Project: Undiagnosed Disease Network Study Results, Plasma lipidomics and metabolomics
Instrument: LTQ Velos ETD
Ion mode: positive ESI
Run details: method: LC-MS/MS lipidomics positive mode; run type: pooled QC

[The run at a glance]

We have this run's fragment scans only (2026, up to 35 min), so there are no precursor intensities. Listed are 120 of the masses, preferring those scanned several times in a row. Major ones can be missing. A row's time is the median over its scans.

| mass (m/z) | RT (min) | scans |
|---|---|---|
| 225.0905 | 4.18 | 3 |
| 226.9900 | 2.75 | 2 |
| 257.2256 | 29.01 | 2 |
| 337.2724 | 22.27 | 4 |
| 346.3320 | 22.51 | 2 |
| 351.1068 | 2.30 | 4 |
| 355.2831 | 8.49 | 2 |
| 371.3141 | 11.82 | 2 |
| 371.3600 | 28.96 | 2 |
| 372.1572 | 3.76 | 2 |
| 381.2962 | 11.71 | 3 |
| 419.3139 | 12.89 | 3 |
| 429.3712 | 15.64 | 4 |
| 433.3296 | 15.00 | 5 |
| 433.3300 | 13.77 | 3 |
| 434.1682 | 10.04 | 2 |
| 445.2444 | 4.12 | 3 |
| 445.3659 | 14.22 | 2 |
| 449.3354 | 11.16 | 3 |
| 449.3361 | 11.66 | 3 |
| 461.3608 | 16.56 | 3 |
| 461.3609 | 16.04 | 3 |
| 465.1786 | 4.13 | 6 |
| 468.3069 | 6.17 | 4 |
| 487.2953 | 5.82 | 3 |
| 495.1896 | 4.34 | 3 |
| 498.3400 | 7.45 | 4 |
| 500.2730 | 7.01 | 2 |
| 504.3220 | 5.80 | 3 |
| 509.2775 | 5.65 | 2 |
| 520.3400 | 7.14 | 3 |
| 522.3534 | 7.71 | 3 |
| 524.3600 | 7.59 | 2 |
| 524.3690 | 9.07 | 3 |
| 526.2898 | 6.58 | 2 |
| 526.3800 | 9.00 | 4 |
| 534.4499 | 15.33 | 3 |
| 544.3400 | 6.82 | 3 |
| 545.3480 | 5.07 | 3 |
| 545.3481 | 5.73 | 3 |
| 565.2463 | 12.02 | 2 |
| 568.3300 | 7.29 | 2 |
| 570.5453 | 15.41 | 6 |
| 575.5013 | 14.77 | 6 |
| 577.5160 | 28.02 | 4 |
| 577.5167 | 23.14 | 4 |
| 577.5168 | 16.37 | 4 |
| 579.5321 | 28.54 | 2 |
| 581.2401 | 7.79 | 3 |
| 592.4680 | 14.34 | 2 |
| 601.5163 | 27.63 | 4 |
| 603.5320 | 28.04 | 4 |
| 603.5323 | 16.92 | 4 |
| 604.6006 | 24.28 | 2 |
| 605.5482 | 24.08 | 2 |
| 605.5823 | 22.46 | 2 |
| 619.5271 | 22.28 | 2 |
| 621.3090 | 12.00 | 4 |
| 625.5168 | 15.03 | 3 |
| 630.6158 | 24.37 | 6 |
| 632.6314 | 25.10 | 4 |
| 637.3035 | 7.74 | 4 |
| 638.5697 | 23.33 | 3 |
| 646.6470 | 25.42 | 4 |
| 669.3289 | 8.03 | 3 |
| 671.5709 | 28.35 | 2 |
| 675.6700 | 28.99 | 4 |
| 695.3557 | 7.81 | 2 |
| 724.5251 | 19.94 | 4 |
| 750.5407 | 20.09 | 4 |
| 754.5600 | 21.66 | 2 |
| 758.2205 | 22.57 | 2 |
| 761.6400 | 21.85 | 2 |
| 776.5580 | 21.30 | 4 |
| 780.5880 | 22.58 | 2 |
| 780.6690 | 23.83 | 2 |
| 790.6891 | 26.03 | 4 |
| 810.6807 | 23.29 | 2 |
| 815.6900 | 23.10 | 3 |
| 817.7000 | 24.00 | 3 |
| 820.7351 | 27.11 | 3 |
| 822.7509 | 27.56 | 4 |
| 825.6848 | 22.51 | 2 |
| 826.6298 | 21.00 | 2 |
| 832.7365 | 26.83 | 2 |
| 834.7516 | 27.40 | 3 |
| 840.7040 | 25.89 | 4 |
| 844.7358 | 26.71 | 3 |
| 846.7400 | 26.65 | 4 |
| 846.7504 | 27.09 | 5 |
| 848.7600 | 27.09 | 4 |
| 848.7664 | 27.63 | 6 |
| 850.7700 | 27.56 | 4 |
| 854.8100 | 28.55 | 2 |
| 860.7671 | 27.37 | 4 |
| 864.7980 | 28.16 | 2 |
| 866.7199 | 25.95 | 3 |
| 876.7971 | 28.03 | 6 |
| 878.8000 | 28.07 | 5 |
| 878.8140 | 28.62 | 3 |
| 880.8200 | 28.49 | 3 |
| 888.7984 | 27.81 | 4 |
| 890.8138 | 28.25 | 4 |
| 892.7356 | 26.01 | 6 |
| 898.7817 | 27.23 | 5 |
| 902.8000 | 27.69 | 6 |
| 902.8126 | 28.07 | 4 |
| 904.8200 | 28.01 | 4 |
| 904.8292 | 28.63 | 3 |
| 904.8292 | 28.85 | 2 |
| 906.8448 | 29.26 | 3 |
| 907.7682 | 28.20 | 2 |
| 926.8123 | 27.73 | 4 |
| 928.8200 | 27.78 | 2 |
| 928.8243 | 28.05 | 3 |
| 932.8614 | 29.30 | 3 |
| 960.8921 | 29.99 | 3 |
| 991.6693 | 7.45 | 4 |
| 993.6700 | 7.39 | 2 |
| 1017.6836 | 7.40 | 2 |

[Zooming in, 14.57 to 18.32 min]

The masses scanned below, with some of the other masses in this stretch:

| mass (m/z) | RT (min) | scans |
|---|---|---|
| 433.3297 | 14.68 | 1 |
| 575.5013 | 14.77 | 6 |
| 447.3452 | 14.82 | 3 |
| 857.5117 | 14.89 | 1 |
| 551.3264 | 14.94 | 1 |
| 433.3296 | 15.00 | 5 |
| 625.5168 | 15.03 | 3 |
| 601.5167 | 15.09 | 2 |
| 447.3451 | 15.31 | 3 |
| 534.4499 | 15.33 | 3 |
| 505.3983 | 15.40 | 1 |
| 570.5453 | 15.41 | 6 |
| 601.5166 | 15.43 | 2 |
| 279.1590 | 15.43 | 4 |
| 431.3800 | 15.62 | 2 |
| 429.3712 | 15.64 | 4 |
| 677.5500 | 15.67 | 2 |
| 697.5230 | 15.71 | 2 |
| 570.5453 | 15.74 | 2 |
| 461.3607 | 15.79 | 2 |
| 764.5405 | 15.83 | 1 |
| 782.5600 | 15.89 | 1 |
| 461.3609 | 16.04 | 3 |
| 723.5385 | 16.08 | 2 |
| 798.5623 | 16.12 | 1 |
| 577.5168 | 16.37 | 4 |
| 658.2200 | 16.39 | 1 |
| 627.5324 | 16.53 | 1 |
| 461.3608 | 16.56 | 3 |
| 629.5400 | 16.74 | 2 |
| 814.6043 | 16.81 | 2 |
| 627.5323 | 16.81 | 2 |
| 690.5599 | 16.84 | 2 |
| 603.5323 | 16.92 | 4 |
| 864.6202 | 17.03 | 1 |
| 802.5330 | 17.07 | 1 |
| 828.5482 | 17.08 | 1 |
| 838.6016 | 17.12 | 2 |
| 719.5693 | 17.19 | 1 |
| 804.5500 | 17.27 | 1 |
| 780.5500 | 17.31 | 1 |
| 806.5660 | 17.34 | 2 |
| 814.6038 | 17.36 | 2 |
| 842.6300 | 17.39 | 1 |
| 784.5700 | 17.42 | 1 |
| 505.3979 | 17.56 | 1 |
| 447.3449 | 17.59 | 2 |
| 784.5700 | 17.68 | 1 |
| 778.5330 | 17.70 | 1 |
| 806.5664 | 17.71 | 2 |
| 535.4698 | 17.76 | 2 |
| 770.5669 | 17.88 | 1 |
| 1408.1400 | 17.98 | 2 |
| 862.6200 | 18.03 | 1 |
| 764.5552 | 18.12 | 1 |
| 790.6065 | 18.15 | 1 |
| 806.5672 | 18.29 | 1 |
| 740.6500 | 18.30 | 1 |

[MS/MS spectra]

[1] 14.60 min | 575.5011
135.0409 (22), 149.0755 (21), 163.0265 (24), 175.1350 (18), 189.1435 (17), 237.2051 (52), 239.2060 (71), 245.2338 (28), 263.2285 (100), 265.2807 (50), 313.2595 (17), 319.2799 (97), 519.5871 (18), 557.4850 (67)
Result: Composition C37H67O4+; not identified further. A better scan would help confirm this.

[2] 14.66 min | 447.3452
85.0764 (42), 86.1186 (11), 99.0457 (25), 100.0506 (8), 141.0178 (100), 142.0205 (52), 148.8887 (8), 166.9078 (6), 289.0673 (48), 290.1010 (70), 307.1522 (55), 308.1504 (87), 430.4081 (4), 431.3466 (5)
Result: Ion formula probably C28H47O4+. Some main peaks are unassigned, so the spectrum may be mixed.

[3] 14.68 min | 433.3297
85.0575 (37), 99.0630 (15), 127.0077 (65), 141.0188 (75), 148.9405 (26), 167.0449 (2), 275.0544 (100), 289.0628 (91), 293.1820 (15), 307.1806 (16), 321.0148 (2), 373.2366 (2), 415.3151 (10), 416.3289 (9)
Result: Ion formula probably C27H45O4+. A better scan would help confirm this. Some main peaks are unassigned, so the spectrum may be mixed.

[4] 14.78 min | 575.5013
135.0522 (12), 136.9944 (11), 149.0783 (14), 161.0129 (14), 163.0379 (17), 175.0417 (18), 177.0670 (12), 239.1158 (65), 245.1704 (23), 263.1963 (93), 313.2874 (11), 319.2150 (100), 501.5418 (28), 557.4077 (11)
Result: Composition C37H67O4+; not identified further. A better scan would help confirm this. Some main peaks are unassigned, so the spectrum may be mixed.

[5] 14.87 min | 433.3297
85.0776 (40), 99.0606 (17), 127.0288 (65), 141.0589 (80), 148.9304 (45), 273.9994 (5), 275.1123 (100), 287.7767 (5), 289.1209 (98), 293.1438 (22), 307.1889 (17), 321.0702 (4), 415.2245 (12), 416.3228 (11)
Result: Ion formula probably C27H45O4+. Some main peaks are unassigned, so the spectrum may be mixed.

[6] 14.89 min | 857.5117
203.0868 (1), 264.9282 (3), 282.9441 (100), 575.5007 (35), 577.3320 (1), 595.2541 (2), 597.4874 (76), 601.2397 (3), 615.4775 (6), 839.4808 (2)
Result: Ion formula probably C43H79NaO13P+.

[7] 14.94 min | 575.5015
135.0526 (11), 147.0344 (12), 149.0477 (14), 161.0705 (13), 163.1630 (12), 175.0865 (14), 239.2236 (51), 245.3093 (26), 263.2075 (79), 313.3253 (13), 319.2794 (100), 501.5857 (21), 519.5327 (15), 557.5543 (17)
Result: Composition C37H67O4+; not identified further. A better scan would help confirm this. Some main peaks are unassigned, so the spectrum may be mixed.

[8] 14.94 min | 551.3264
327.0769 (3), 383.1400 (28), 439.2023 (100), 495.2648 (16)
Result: Mass differences fit C4H8 to 495.2648. Tentatively bis(2,4-ditert-butylphenyl) phenyl phosphate, CC(C)(C)c1ccc(OP(=O)(Oc2ccccc2)Oc2ccc(C(C)(C)C)cc2C(C)(C)C)c(C(C)(C)C)c1 (C34H47O4P, [M+H]+).
Candidates for C34H47O4P [M+H]+, with the chance of each: bis(2,4-ditert-butylphenyl) phenyl phosphate, CC(C)(C)c1ccc(OP(=O)(Oc2ccccc2)Oc2ccc(C(C)(C)C)cc2C(C)(C)C)c(C(C)(C)C)c1, p=0.55; not listed, p=0.45

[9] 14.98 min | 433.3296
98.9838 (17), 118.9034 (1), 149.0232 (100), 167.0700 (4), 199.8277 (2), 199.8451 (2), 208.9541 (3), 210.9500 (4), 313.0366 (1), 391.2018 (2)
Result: Ion formula probably C27H45O4+. A better scan would help confirm this.

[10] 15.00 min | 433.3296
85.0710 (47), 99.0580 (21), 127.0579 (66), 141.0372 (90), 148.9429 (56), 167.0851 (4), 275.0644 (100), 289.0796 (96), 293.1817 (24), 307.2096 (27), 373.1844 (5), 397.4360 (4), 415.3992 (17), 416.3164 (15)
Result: Ion formula probably C27H45O4+. A better scan would help confirm this. Some main peaks are unassigned, so the spectrum may be mixed.

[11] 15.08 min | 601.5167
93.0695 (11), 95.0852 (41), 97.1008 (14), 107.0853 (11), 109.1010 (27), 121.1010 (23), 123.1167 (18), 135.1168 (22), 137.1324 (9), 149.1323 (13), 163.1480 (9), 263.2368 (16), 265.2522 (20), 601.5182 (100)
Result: Likely formula C39H70O5 ([M+H-H2O]+, ion C39H69O4+).

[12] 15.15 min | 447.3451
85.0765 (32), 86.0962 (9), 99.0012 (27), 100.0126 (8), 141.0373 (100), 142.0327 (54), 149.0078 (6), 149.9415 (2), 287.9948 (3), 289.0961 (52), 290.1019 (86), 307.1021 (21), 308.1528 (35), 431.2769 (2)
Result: Ion formula probably C28H47O4+. A better scan would help confirm this. Some main peaks are unassigned, so the spectrum may be mixed.

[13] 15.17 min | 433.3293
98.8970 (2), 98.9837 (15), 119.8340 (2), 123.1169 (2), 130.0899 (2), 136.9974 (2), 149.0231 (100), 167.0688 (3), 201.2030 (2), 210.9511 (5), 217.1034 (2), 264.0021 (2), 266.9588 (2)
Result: Ion formula probably C27H45O4+. A better scan would help confirm this.

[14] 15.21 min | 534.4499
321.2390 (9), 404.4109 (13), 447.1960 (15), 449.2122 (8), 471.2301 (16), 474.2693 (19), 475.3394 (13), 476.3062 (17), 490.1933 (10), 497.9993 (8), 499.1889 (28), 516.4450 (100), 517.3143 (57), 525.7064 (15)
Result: Ion formula probably C33H60NO4+. Some main peaks are unassigned, so the spectrum may be mixed.

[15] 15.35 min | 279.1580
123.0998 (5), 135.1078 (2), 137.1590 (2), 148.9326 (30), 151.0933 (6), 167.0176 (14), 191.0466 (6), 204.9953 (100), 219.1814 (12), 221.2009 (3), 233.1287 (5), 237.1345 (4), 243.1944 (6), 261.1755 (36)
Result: Composition C16H23O4+; not identified further. A better scan would help confirm this. Some main peaks are unassigned, so the spectrum may be mixed.

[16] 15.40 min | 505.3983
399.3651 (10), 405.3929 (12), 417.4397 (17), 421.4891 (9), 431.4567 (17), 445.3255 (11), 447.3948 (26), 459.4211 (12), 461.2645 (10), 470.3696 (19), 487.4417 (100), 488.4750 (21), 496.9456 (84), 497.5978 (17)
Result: Ion formula probably C30H53N2O4+. A better scan would help confirm this. Some main peaks are unassigned, so the spectrum may be mixed.

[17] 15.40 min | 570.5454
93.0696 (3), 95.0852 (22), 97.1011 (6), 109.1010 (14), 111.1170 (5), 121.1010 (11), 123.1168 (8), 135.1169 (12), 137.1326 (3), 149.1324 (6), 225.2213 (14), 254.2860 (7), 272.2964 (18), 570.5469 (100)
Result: Low-mass fragments fit 135.1169 C10H15+, 123.1168 C9H15+, 121.1010 C9H13+, 109.1010 C8H13+, 95.0852 C7H11+. Formula: undetermined. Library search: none.

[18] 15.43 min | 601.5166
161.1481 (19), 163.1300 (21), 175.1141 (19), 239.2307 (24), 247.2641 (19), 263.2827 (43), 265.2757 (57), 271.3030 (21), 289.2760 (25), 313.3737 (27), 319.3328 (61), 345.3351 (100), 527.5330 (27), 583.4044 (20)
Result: Ion formula probably C39H69O4+. A better scan would help confirm this.

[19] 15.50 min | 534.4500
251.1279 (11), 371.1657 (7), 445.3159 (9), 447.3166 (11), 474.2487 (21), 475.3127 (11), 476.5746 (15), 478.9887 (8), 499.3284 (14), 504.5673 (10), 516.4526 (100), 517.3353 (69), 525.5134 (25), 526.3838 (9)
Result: Ion formula probably C33H60NO4+. A better scan would help confirm this. Some main peaks are unassigned, so the spectrum may be mixed.

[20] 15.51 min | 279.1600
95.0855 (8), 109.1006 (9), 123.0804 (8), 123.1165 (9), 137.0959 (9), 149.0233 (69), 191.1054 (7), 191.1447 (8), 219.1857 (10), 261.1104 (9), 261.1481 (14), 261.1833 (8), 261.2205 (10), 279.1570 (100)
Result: Low-mass fragments fit 137.0959 C9H13O+, 123.1165 C9H15+, 123.0804 C8H11O+, 109.1006 C8H13+, 95.0855 C7H11+. Formula: undetermined. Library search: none.

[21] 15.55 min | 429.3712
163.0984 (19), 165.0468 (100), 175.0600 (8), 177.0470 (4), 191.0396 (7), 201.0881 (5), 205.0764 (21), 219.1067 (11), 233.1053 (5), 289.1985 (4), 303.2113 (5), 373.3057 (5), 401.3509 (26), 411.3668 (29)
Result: Composition C29H49O2+; not identified further. A better scan would help confirm this. Some main peaks are unassigned, so the spectrum may be mixed.

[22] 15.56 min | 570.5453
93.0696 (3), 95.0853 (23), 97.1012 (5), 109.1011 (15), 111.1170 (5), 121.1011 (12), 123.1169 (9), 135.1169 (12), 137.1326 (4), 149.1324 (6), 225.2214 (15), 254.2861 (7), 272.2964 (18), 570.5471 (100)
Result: Low-mass fragments fit 135.1169 C10H15+, 123.1169 C9H15+, 121.1011 C9H13+, 109.1011 C8H13+, 95.0853 C7H11+. Formula: undetermined. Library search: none.

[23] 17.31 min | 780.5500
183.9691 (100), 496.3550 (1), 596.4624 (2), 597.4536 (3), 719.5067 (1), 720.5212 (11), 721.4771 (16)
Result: Mass differences fit C3H9N to 721.4771. Ion formula probably C44H79NO8P+. A better scan would help confirm this. Some main peaks are unassigned, so the spectrum may be mixed.

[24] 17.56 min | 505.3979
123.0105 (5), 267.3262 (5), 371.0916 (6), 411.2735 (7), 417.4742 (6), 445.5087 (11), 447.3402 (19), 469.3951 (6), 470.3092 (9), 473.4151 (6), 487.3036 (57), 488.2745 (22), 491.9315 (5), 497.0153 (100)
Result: Ion formula probably C30H53N2O4+. A better scan would help confirm this. Some main peaks are unassigned, so the spectrum may be mixed.

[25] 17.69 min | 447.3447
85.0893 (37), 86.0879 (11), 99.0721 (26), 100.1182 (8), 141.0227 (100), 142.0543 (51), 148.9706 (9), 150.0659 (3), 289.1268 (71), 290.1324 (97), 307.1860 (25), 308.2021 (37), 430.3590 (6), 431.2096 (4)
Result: Ion formula probably C28H47O4+. A better scan would help confirm this. Some main peaks are unassigned, so the spectrum may be mixed.

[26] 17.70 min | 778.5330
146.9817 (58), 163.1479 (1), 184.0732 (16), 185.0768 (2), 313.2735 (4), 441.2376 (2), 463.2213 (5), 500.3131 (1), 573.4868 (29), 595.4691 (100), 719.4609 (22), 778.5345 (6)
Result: Mass differences fit C3H9N to 719.4609. Ion formula probably C42H78NNaO8P+.

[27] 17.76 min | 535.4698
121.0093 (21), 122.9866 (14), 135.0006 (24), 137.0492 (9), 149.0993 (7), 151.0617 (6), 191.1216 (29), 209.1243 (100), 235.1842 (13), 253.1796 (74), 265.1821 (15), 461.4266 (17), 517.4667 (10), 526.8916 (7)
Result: Composition C34H63O4+; not identified further. A better scan would help confirm this.

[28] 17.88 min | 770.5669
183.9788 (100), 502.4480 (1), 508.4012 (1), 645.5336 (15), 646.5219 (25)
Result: Ion formula probably C43H81NO8P+.

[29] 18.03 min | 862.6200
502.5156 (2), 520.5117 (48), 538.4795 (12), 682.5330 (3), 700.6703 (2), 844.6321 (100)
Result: Ion formula probably C46H88NO13+. A better scan would help confirm this. Some main peaks are unassigned, so the spectrum may be mixed.

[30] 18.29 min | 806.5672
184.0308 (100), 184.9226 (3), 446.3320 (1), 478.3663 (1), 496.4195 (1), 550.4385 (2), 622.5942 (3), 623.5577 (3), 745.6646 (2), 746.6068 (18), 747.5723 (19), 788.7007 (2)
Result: Likely formula C46H80NO8P ([M+H]+, ion C46H81NO8P+). Class: Glycerophospholipids.

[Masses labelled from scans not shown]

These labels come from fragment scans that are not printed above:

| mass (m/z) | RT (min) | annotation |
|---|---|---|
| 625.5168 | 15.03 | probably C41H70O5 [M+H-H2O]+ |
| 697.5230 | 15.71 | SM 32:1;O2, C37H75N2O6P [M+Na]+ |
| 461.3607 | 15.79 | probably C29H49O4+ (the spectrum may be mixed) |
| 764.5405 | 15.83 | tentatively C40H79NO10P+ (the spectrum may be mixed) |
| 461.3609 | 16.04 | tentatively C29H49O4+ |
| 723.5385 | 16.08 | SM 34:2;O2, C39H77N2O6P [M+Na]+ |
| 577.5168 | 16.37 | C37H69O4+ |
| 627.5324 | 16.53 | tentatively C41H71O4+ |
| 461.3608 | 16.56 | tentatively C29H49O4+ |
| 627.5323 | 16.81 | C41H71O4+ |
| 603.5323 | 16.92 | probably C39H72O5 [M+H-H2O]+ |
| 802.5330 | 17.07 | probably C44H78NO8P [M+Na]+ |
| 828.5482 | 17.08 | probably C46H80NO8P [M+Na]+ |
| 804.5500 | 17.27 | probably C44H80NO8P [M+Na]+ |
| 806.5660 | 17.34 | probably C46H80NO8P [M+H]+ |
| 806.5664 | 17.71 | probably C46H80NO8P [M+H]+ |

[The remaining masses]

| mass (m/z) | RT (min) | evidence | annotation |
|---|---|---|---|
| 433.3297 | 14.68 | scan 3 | tentatively C27H45O4+ (the spectrum may be mixed) |
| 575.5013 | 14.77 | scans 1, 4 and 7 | probably C37H67O4+ |
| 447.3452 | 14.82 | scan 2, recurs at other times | tentatively C28H47O4+ (the spectrum may be mixed) (perhaps background, or a peak's tail) |
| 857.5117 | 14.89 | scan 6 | tentatively C43H79NaO13P+ |
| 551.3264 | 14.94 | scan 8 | tentatively bis(2,4-ditert-butylphenyl) phenyl phosphate, C34H47O4P [M+H]+, usually a lab contaminant |
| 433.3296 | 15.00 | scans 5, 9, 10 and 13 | tentatively C27H45O4+ (the spectrum may be mixed) |
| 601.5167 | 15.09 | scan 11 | probably C39H70O5 [M+H-H2O]+ |
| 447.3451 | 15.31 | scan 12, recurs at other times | tentatively C28H47O4+ (the spectrum may be mixed) (perhaps background, or a peak's tail) |
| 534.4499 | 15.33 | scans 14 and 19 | tentatively C33H60NO4+ (the spectrum may be mixed) |
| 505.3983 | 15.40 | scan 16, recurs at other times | tentatively C30H53N2O4+ (the spectrum may be mixed) (perhaps background, or a peak's tail) |
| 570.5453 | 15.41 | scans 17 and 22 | unlabelled |
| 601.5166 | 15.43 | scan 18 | tentatively C39H69O4+ |
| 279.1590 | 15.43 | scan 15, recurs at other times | probably C16H23O4+ (the spectrum may be mixed) (perhaps background, or a peak's tail) |
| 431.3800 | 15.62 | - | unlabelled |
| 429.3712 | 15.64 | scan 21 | probably C29H49O2+ (the spectrum may be mixed) |
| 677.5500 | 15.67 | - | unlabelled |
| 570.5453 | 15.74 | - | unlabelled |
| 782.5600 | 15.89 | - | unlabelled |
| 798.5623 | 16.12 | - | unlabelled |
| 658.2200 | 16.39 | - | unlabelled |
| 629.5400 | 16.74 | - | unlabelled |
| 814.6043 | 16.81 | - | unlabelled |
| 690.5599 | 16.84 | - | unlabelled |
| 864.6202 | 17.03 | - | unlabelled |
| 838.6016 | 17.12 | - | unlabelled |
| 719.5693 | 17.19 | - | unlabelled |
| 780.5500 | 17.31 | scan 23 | tentatively C44H79NO8P+ (the spectrum may be mixed) |
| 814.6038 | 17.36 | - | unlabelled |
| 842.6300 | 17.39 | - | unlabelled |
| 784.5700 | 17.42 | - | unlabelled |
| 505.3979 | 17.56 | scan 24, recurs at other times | tentatively C30H53N2O4+ (the spectrum may be mixed) (perhaps background, or a peak's tail) |
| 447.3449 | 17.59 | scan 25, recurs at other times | tentatively C28H47O4+ (the spectrum may be mixed) (perhaps background, or a peak's tail) |
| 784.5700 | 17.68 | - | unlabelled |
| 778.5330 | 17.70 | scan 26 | tentatively C42H78NNaO8P+ |
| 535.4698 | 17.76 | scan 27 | probably C34H63O4+ |
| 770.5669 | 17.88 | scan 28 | tentatively C43H81NO8P+ |
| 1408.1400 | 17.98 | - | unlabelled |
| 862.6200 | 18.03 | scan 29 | tentatively C46H88NO13+ (the spectrum may be mixed) |
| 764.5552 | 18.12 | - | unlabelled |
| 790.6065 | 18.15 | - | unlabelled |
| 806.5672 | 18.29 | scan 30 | probably C46H80NO8P [M+H]+ |
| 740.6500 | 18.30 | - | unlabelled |